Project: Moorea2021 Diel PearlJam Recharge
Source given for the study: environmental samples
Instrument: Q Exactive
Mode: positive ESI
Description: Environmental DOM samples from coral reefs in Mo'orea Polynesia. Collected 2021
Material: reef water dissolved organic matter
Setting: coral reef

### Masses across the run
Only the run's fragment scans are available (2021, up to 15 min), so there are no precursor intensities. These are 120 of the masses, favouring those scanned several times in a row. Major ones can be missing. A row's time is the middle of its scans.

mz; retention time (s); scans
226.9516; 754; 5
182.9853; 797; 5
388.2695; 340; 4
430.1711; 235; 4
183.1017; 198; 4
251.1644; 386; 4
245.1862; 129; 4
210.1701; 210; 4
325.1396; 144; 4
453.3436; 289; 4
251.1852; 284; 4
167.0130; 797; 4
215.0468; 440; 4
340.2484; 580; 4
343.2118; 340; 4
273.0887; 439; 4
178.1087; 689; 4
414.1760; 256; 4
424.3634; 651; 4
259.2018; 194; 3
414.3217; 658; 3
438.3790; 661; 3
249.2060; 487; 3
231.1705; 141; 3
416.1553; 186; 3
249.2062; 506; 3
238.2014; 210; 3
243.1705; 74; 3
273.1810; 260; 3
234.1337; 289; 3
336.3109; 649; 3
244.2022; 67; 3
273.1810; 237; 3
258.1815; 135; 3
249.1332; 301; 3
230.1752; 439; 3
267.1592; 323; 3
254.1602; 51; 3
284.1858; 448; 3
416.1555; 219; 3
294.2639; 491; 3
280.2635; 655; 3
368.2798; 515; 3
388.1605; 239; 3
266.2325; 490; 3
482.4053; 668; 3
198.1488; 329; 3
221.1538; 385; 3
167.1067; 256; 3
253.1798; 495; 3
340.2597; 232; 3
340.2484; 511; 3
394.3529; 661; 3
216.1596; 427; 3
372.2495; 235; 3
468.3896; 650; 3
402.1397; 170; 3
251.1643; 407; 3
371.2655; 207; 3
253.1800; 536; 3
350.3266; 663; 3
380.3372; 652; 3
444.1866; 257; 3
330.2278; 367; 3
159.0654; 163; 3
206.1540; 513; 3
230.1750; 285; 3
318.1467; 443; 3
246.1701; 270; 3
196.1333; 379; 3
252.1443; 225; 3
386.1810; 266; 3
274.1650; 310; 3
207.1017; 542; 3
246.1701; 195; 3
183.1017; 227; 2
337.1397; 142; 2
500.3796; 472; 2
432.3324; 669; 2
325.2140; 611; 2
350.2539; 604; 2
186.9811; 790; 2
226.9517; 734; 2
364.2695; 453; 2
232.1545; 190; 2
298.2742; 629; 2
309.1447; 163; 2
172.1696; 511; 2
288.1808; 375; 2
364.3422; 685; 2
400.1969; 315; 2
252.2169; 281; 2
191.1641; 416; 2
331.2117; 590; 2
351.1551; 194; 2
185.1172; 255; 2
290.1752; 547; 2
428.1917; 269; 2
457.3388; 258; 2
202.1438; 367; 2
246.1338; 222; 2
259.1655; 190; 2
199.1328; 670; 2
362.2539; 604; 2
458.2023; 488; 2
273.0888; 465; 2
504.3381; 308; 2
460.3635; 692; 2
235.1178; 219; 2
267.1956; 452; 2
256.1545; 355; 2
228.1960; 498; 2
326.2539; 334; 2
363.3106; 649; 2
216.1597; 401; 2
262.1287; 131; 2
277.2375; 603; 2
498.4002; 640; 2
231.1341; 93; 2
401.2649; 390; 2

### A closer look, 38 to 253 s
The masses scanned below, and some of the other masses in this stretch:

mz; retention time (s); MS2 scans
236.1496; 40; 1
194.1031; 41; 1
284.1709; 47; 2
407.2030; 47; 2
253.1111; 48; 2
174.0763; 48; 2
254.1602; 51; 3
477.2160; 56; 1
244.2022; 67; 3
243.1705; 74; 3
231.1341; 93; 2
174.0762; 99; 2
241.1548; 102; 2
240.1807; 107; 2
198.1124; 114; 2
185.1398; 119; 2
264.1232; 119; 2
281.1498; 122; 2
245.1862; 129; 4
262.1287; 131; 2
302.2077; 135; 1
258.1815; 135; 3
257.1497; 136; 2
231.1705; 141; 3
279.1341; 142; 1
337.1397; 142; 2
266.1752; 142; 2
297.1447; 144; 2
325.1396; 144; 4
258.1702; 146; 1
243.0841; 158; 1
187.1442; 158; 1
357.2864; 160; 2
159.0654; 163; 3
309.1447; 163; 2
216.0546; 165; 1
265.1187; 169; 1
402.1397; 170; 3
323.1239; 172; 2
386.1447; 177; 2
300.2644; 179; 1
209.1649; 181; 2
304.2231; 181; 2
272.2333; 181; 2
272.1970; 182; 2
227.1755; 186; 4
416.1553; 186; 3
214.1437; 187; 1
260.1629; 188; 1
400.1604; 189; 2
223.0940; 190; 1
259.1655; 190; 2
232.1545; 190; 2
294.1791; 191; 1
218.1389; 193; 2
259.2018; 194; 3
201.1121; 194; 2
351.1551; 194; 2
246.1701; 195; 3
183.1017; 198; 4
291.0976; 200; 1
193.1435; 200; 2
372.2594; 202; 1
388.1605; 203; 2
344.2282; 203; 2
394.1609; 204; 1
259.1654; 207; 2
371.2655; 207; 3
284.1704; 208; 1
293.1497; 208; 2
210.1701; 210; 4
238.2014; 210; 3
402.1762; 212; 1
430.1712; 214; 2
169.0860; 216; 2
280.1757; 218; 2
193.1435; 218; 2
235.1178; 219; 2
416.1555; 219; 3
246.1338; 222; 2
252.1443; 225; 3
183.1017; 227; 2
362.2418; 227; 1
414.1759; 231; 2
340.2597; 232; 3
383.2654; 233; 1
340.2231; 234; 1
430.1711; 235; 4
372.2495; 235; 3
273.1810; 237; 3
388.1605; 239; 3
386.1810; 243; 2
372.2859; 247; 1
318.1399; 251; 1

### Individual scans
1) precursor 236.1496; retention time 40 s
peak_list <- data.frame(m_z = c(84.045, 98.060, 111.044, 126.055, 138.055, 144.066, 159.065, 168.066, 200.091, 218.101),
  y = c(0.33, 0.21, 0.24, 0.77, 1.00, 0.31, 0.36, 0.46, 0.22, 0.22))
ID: Unassigned.

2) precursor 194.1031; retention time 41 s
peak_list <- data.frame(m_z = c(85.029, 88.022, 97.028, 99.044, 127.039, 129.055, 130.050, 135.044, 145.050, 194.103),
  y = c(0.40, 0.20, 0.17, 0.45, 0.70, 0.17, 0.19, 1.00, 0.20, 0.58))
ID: C7H16NO5+; most likely C7H12O5 as [M+NH4]+. No structure assigned.
Assigned peaks: m/z 194.103 C7H16NO5+ (precursor); m/z 145.050 C6H9O4+; m/z 129.055 C6H9O3+; m/z 127.039 C6H7O3+; m/z 99.044 C5H7O2+; m/z 97.028 C5H5O2+; m/z 85.029 C4H5O2+

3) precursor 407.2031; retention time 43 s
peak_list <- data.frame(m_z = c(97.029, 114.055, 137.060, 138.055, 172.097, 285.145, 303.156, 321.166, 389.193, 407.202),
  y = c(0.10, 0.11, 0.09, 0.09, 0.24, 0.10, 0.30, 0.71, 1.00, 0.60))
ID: Tentative composition C17H31N2O9+. A better scan would help confirm this.
Assigned peaks: m/z 407.202 C17H31N2O9+ (precursor); m/z 389.193 C17H29N2O8+ loss of H2O; m/z 321.166 C13H25N2O7+ loss of C4H6O2; m/z 303.156 C13H23N2O6+; m/z 285.145 C13H21N2O5+; m/z 172.097 C8H14NO3+; m/z 138.055 C7H8NO2+; m/z 137.060 C8H9O2+; m/z 114.055 C5H8NO2+; m/z 97.029 C5H5O2+

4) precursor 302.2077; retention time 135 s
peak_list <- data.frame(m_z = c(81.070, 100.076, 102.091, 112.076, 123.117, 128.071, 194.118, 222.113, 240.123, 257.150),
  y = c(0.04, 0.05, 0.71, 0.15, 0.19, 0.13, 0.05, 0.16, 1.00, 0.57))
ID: Tentative composition C14H28N3O4+. The call may need more than this one scan.
Assigned peaks: m/z 257.150 C12H21N2O4+ loss of C2H7N; m/z 194.118 C11H16NO2+; m/z 128.071 C6H10NO2+; m/z 123.117 C9H15+; m/z 112.076 C6H10NO+; m/z 102.091 C5H12NO+; m/z 100.076 C5H10NO+; m/z 81.070 C6H9+

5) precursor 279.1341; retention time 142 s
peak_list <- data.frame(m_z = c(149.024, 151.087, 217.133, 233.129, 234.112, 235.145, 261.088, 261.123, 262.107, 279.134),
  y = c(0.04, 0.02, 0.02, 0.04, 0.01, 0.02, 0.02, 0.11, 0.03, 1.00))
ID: Tentative composition C14H19N2O4+. A better scan would help confirm this.
Assigned peaks: m/z 279.134 C14H19N2O4+ (precursor); m/z 262.107 C14H16NO4+ loss of NH3; m/z 261.123 C14H17N2O3+ loss of H2O; m/z 235.145 C13H19N2O2+ loss of CO2; m/z 234.112 C13H16NO3+ loss of CH3NO; m/z 233.129 C13H17N2O2+ loss of CH2O2; m/z 217.133 C13H17N2O+ loss of CH2O3; m/z 151.087 C8H11N2O+; m/z 149.024 C8H5O3+

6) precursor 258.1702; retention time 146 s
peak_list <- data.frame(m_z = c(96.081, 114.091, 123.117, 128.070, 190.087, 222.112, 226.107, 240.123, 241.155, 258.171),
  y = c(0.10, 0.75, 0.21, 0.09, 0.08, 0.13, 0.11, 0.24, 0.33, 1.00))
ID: C13H24NO4+; most likely C13H23NO4 as [M+H]+. No structure assigned. A better scan would help confirm this.
Assigned peaks: m/z 258.171 C13H24NO4+ (precursor); m/z 128.070 C6H10NO2+; m/z 123.117 C9H15+; m/z 114.091 C6H12NO+; m/z 96.081 C6H10N+
Chance of each structure for C13H23NO4 [M+H]+: 4-oxo-4-(2,2,6,6-tetramethylpiperidin-4-yl)oxybutanoic acid, CC1(C)CC(OC(=O)CCC(=O)O)CC(C)(C)N1: 22%; not listed: 78%

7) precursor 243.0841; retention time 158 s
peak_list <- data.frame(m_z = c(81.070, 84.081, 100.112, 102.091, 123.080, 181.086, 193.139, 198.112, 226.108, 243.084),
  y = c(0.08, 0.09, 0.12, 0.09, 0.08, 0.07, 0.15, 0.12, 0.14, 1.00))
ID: Small ions: 84.081 C5H10N+, 81.070 C6H9+. Commonly read as 84.081 (lysine or pipecolate immonium), though other structures fit.

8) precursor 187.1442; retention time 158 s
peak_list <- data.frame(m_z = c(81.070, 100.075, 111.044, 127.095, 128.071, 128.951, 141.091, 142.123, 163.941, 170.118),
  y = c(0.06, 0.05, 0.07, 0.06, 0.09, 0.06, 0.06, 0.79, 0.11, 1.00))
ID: Tentatively N'-propylhexanediamide, CCCNC(=O)CCCCC(N)=O (C9H18N2O2, [M+H]+). Likely class: Fatty Acyls.
Assigned peaks: m/z 170.118 C9H16NO2+ loss of NH3; m/z 142.123 C8H16NO+ loss of CH3NO; m/z 141.091 C8H13O2+ loss of CH6N2; m/z 128.071 C6H10NO2+ loss of C3H9N; m/z 100.075 C5H10NO+ loss of C4H9NO; m/z 81.070 C6H9+
Chance of each structure for C9H18N2O2 [M+H]+: N'-propylhexanediamide, CCCNC(=O)CCCCC(N)=O: 55%; not listed: 45%

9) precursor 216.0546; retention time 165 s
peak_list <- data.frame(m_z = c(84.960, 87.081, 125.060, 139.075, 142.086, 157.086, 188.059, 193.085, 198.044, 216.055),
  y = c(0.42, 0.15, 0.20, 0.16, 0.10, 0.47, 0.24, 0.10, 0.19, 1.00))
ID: Losses from the precursor: H2O to 198.044, CO to 188.059. Small ions: 142.086 C7H12NO2+, 125.060 C7H9O2+, 87.081 C5H11O+.

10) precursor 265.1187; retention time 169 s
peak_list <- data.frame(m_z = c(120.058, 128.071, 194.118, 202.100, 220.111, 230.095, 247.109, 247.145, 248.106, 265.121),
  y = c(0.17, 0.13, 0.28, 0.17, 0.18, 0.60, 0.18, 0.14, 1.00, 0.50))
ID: Losses from the precursor: H2O to 247.109. Small ions: 128.071 C6H10NO2+.

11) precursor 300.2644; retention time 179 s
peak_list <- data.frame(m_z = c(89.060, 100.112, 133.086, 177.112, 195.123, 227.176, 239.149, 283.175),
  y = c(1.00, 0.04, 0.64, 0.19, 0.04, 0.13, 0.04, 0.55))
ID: Small ions: 89.060 C4H9O2+. Commonly read as 89.060 (polyethylene glycol unit), though other structures fit.

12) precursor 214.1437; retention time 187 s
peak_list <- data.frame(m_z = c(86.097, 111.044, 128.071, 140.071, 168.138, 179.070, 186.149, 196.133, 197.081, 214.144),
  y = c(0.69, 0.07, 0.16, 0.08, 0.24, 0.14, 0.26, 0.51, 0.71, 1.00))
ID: Composition C11H20NO3+; not identified further.
Assigned peaks: m/z 214.144 C11H20NO3+ (precursor); m/z 196.133 C11H18NO2+ loss of H2O; m/z 186.149 C10H20NO2+ loss of CO; m/z 168.138 C10H18NO+ loss of CH2O2; m/z 140.071 C7H10NO2+ loss of C4H10O; m/z 128.071 C6H10NO2+ loss of C5H10O; m/z 111.044 C6H7O2+; m/z 86.097 C5H12N+

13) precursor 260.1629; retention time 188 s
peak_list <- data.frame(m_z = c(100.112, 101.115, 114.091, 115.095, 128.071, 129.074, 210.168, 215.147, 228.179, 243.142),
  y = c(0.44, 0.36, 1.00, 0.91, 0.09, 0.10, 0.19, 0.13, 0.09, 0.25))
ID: Small ions: 128.071 C6H10NO2+, 114.091 C6H12NO+, 100.112 C6H14N+.

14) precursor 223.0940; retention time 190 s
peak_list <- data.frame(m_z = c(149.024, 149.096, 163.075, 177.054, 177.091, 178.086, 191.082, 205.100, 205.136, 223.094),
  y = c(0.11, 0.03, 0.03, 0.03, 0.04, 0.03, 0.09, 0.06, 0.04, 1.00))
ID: Composition C10H16NaO4+; not identified further. Another ion of the same compound would help confirm this.

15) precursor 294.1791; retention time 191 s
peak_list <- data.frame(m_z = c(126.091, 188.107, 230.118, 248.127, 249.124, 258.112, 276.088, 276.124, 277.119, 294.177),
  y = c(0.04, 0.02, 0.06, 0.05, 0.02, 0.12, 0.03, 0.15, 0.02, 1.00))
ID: Small ions: 126.091 C7H12NO+.

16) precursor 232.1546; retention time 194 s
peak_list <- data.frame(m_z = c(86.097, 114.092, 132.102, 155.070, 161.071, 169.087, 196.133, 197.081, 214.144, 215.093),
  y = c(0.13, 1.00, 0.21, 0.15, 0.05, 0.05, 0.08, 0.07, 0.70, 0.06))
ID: Composition C11H22NO4+; not identified further.
Assigned peaks: m/z 214.144 C11H20NO3+ loss of H2O; m/z 196.133 C11H18NO2+ loss of 2 H2O; m/z 169.087 C9H13O3+; m/z 155.070 C8H11O3+; m/z 132.102 C6H14NO2+; m/z 114.092 C6H12NO+; m/z 86.097 C5H12N+

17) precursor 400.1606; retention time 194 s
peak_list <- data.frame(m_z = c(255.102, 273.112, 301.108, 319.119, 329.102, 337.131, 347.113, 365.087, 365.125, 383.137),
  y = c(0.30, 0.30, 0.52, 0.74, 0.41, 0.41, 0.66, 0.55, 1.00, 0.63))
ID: C18H26NO9+; most likely C18H22O9 as [M+NH4]+. No structure assigned.
Assigned peaks: m/z 365.125 C18H21O8+ loss of H2O + NH3; m/z 347.113 C18H19O7+ loss of 2 H2O + NH3; m/z 329.102 C18H17O6+; m/z 319.119 C17H19O6+; m/z 301.108 C17H17O5+; m/z 273.112 C16H17O4+; m/z 255.102 C16H15O3+

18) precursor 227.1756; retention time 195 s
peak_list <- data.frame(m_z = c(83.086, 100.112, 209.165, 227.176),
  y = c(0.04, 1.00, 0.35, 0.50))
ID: Composition C12H23N2O2+; not identified further.
Assigned peaks: m/z 227.176 C12H23N2O2+ (precursor); m/z 209.165 C12H21N2O+ loss of H2O; m/z 100.112 C6H14N+

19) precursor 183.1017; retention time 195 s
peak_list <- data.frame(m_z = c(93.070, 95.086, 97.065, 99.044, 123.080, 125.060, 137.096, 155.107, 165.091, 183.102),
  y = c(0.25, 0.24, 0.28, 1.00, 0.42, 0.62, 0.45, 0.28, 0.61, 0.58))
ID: Composition C10H15O3+; not identified further.
Assigned peaks: m/z 183.102 C10H15O3+ (precursor); m/z 165.091 C10H13O2+ loss of H2O; m/z 155.107 C9H15O2+ loss of CO; m/z 137.096 C9H13O+ loss of CH2O2; m/z 125.060 C7H9O2+ loss of C3H6O; m/z 123.080 C8H11O+ loss of C2H4O2; m/z 99.044 C5H7O2+ loss of C5H8O; m/z 97.065 C6H9O+ loss of C4H6O2; m/z 95.086 C7H11+ loss of C3H4O3; m/z 93.070 C7H9+ loss of C3H6O3

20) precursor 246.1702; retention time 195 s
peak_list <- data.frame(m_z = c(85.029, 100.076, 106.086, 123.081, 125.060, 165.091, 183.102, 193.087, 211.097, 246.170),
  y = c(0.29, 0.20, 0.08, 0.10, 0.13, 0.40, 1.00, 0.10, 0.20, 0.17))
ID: Composition C12H24NO4+; not identified further.
Assigned peaks: m/z 246.170 C12H24NO4+ (precursor); m/z 183.102 C10H15O3+; m/z 165.091 C10H13O2+; m/z 125.060 C7H9O2+; m/z 123.081 C8H11O+; m/z 85.029 C4H5O2+

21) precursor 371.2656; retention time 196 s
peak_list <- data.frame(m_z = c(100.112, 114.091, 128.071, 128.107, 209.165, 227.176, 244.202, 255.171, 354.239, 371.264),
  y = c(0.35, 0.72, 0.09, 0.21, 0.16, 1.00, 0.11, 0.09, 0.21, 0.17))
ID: Composition C18H35N4O4+; not identified further.
Assigned peaks: m/z 371.264 C18H35N4O4+ (precursor); m/z 354.239 C18H32N3O4+ loss of NH3; m/z 255.171 C13H23N2O3+; m/z 244.202 C12H26N3O2+; m/z 227.176 C12H23N2O2+; m/z 209.165 C12H21N2O+; m/z 128.107 C7H14NO+; m/z 128.071 C6H10NO2+; m/z 114.091 C6H12NO+; m/z 100.112 C6H14N+

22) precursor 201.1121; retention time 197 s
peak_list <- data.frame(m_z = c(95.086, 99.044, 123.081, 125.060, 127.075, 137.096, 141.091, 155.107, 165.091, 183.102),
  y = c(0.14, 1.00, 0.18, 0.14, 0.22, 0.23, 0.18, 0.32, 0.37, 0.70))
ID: C10H17O4+; most likely C10H16O4 as [M+H]+. No structure assigned.
Assigned peaks: m/z 183.102 C10H15O3+ loss of H2O; m/z 165.091 C10H13O2+ loss of 2 H2O; m/z 155.107 C9H15O2+ loss of CH2O2; m/z 141.091 C8H13O2+ loss of C2H4O2; m/z 137.096 C9H13O+ loss of CH2O2 + H2O; m/z 127.075 C7H11O2+ loss of C3H6O2; m/z 125.060 C7H9O2+ loss of C3H8O2; m/z 123.081 C8H11O+ loss of C2H6O3; m/z 99.044 C5H7O2+; m/z 95.086 C7H11+
Chance of each structure for C10H16O4 [M+H]+: 6,9-dioxo-decanoic acid, CC(=O)CCC(=O)CCCCC(=O)O: 31%; not listed: 69%

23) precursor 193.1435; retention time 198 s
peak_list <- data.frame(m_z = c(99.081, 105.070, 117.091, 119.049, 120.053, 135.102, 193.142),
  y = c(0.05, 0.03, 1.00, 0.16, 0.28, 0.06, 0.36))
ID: C9H21O4+; most likely C9H20O4 as [M+H]+. No structure assigned. Likely class: Organooxygen compounds.
Assigned peaks: m/z 193.142 C9H21O4+ (precursor); m/z 135.102 C6H15O3+ loss of C3H6O; m/z 117.091 C6H13O2+ loss of C3H8O2; m/z 99.081 C6H11O+
Chance of each structure for C9H20O4 [M+H]+: 3-[3-(3-hydroxypropoxy)propoxy]propan-1-ol, OCCCOCCCOCCCO: 6%; 1-[2-(2-hydroxypropoxy)propoxy]propan-2-ol, CC(O)COCC(C)OCC(C)O: 6%; 2-[2-(2-hydroxypropoxy)propoxy]propan-1-ol, CC(O)COC(C)COC(C)CO: 4%; 2-[1-(2-hydroxypropoxy)propan-2-yloxy]propan-1-ol, CC(O)COCC(C)OC(C)CO: 4%; not listed: 80%

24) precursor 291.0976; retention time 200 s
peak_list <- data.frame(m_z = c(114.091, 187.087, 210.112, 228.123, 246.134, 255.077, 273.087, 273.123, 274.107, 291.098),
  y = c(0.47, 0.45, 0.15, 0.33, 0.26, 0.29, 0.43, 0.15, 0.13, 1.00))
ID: Tentative composition C14H15N2O5+. A better scan would help confirm this.

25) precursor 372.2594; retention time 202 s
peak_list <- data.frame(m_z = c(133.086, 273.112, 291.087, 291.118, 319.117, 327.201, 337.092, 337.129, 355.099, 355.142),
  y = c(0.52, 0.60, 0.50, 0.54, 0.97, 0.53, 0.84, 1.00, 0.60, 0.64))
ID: Composition C16H38NO8+; not identified further. A better scan would help confirm this. Much of the strong signal is not assigned to this ion.

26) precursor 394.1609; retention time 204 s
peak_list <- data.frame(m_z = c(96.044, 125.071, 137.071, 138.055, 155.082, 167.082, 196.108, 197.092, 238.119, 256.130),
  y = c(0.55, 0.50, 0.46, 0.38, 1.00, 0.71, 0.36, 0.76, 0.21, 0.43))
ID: Tentative composition C18H24N3O7+.
Assigned peaks: m/z 256.130 C11H18N3O4+; m/z 238.119 C11H16N3O3+; m/z 197.092 C9H13N2O3+; m/z 196.108 C9H14N3O2+; m/z 167.082 C8H11N2O2+; m/z 155.082 C7H11N2O2+; m/z 138.055 C7H8NO2+; m/z 137.071 C7H9N2O+; m/z 125.071 C6H9N2O+; m/z 96.044 C5H6NO+

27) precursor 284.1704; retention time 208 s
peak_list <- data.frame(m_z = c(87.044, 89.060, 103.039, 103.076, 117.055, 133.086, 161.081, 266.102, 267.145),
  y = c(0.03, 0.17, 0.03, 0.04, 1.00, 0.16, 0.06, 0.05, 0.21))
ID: Tentatively COC(=O)COCCOCCOCCOCCO (C11H22O7, [M+NH4]+). Likely class: Carboxylic acids and derivatives.
Assigned peaks: m/z 267.145 C11H23O7+ loss of NH3; m/z 133.086 C6H13O3+; m/z 117.055 C5H9O3+; m/z 103.076 C5H11O2+; m/z 89.060 C4H9O2+
Chance of each structure for C11H22O7 [M+NH4]+: COC(=O)COCCOCCOCCOCCO: 69%; not listed: 31%

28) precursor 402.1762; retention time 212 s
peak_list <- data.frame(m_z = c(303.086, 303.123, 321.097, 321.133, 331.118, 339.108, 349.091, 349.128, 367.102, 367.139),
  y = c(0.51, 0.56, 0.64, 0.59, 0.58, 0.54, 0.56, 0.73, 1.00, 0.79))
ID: C18H28NO9+; most likely C18H24O9 as [M+NH4]+. No structure assigned.
Assigned peaks: m/z 367.139 C18H23O8+ loss of H2O + NH3; m/z 349.128 C18H21O7+ loss of 2 H2O + NH3; m/z 339.108 C16H19O8+; m/z 331.118 C18H19O6+; m/z 321.133 C17H21O6+; m/z 321.097 C16H17O7+; m/z 303.123 C17H19O5+; m/z 303.086 C16H15O6+

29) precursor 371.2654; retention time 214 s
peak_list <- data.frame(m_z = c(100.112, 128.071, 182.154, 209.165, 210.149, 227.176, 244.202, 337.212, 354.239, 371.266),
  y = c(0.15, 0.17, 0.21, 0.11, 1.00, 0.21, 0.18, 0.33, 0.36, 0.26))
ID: [M+H]+ of C18H34N4O4, probably N'-[6-[(6-amino-6-oxohexanoyl)amino]hexyl]hexanediamide, NC(=O)CCCCC(=O)NCCCCCCNC(=O)CCCCC(N)=O.
Assigned peaks: m/z 371.266 C18H35N4O4+ (precursor); m/z 354.239 C18H32N3O4+ loss of NH3; m/z 244.202 C12H26N3O2+ (*NCCCCCCNC(=O)CCCCC(N)=O); m/z 227.176 C12H23N2O2+ (*CCCCCCNC(=O)CCCCC(N)=O); m/z 210.149 C12H20NO2+; m/z 209.165 C12H21N2O+; m/z 182.154 C11H20NO+; m/z 128.071 C6H10NO2+ (*C(=O)CCCCC(N)=O); m/z 100.112 C6H14N+
Chance of each structure for C18H34N4O4 [M+H]+: N'-[6-[(6-amino-6-oxohexanoyl)amino]hexyl]hexanediamide, NC(=O)CCCCC(=O)NCCCCCCNC(=O)CCCCC(N)=O: 76%; not listed: 24%

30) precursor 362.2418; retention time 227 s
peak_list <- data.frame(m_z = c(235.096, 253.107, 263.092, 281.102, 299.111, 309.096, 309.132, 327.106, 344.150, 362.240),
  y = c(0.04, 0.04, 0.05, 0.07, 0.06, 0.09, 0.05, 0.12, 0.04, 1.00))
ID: No annotation.

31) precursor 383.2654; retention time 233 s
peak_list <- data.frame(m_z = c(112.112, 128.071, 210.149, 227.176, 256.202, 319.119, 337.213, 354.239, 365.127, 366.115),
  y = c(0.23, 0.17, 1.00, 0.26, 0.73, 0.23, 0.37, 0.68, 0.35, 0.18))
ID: C19H35N4O4+; most likely C19H34N4O4 as [M+H]+. No structure assigned. A better scan would help confirm this.
Assigned peaks: m/z 354.239 C18H32N3O4+ loss of CH3N; m/z 337.213 C18H29N2O4+ loss of CH6N2; m/z 256.202 C13H26N3O2+; m/z 227.176 C12H23N2O2+; m/z 210.149 C12H20NO2+; m/z 128.071 C6H10NO2+; m/z 112.112 C7H14N+

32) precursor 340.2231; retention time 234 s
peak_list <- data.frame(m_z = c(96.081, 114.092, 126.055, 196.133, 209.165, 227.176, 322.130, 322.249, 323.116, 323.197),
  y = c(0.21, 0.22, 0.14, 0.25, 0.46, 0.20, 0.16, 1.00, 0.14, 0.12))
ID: Tentative composition C17H30N3O4+. Another ion of the same compound would help confirm this.
Assigned peaks: m/z 323.197 C17H27N2O4+ loss of NH3; m/z 227.176 C12H23N2O2+; m/z 209.165 C12H21N2O+; m/z 196.133 C11H18NO2+; m/z 126.055 C6H8NO2+; m/z 114.092 C6H12NO+; m/z 96.081 C6H10N+

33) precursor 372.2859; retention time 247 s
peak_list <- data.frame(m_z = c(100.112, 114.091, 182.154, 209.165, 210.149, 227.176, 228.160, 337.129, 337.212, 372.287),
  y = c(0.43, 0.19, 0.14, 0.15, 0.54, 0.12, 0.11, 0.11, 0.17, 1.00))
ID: Tentative composition C19H38N3O4+.
Assigned peaks: m/z 372.287 C19H38N3O4+ (precursor); m/z 228.160 C12H22NO3+; m/z 227.176 C12H23N2O2+; m/z 210.149 C12H20NO2+; m/z 209.165 C12H21N2O+; m/z 182.154 C11H20NO+; m/z 114.091 C6H12NO+; m/z 100.112 C6H14N+

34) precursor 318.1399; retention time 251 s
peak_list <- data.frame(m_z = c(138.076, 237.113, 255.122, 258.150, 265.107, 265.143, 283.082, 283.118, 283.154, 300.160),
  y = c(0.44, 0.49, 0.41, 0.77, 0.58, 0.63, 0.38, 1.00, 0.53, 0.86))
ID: Losses from the precursor: C6H12O6 to 138.076.

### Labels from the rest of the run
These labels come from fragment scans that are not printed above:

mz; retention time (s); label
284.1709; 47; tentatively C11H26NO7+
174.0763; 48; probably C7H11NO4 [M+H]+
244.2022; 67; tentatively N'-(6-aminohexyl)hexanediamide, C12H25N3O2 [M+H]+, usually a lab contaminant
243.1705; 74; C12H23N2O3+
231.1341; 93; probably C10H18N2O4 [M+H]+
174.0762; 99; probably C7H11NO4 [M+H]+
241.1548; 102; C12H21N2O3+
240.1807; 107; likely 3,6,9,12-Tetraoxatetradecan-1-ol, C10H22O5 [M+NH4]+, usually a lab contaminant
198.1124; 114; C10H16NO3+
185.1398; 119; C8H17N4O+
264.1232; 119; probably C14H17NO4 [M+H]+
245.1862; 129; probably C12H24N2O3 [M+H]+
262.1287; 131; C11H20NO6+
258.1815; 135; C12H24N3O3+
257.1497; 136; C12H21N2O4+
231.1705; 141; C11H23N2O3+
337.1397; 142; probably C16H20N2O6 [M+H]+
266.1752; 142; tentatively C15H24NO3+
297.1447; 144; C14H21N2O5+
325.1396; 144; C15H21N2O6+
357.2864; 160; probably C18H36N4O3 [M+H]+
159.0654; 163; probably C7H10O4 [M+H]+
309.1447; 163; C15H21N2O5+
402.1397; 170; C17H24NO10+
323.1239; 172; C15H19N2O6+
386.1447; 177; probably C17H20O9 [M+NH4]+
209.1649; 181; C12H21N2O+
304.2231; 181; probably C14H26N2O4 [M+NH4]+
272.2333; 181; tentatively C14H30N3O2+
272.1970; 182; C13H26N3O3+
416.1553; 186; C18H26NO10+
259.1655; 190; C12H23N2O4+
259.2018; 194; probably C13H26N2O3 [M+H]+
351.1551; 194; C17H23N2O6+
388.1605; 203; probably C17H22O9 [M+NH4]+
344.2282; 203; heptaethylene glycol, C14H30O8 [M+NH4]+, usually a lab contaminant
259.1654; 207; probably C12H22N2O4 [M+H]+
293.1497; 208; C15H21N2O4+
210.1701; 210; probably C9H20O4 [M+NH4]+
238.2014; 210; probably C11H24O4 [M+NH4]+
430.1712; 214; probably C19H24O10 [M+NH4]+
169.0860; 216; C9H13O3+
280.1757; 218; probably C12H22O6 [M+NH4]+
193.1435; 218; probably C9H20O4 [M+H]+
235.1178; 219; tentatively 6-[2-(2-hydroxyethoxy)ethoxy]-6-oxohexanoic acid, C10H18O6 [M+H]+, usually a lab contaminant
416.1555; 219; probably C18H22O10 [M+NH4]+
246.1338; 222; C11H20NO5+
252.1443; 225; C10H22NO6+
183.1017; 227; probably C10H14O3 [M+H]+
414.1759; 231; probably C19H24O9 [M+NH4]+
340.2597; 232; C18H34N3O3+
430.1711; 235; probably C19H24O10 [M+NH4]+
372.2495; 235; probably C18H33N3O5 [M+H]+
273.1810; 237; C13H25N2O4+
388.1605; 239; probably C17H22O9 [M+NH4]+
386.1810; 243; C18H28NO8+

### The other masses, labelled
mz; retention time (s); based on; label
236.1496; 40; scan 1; not assigned
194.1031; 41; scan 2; probably C7H12O5 [M+NH4]+
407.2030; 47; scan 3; tentatively C17H31N2O9+
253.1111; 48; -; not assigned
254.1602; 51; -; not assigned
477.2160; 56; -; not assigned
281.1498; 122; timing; probably [M+NH4]+ of the molecule that gives 264.1232 (C14H17NO4)
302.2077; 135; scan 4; tentatively C14H28N3O4+
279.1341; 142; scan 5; tentatively C14H19N2O4+
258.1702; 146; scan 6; probably C13H23NO4 [M+H]+
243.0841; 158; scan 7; not assigned
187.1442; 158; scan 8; tentatively N'-propylhexanediamide, C9H18N2O2 [M+H]+, usually a lab contaminant
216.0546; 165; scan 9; not assigned
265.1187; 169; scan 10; not assigned
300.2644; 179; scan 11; not assigned
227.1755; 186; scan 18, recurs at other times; C12H23N2O2+ (perhaps background, or a peak's tail)
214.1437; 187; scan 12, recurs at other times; C11H20NO3+ (perhaps background, or a peak's tail)
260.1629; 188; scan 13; not assigned
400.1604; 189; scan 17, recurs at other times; probably C18H22O9 [M+NH4]+ (perhaps background, or a peak's tail)
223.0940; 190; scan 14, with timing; probably [M+Na]+ of the molecule that gives 201.1121 (C10H16O4)
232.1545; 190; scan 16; C11H22NO4+
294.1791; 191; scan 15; not assigned
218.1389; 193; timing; probably [M+NH4]+ of the molecule that gives 201.1121 (C10H16O4)
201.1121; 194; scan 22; probably C10H16O4 [M+H]+
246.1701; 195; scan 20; C12H24NO4+
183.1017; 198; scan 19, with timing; probably [M+H-H2O]+ of the molecule that gives 201.1121 (C10H16O4)
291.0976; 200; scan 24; tentatively C14H15N2O5+
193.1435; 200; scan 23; probably C9H20O4 [M+H]+
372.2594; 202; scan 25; probably C16H38NO8+ (the spectrum may be mixed)
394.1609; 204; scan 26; tentatively C18H24N3O7+
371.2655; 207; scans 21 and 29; likely N'-[6-[(6-amino-6-oxohexanoyl)amino]hexyl]hexanediamide, C18H34N4O4 [M+H]+, usually a lab contaminant
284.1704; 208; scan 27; tentatively COC(=O)COCCOCCOCCOCCO, C11H22O7 [M+NH4]+, usually a lab contaminant
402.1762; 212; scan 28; probably C18H24O9 [M+NH4]+
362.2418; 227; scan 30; not assigned
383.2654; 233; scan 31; probably C19H34N4O4 [M+H]+
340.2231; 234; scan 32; tentatively C17H30N3O4+
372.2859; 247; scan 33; tentatively C19H38N3O4+
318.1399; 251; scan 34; not assigned

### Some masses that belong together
- At 119 s, 2 masses probably come from one molecule, C14H17NO4: 264.1232 [M+H]+ and 281.1498 [M+NH4]+.
- At 194 s, 4 masses probably come from one molecule, C10H16O4: 201.1121 [M+H]+, 223.0940 [M+Na]+, 218.1389 [M+NH4]+ and 183.1017 [M+H-H2O]+.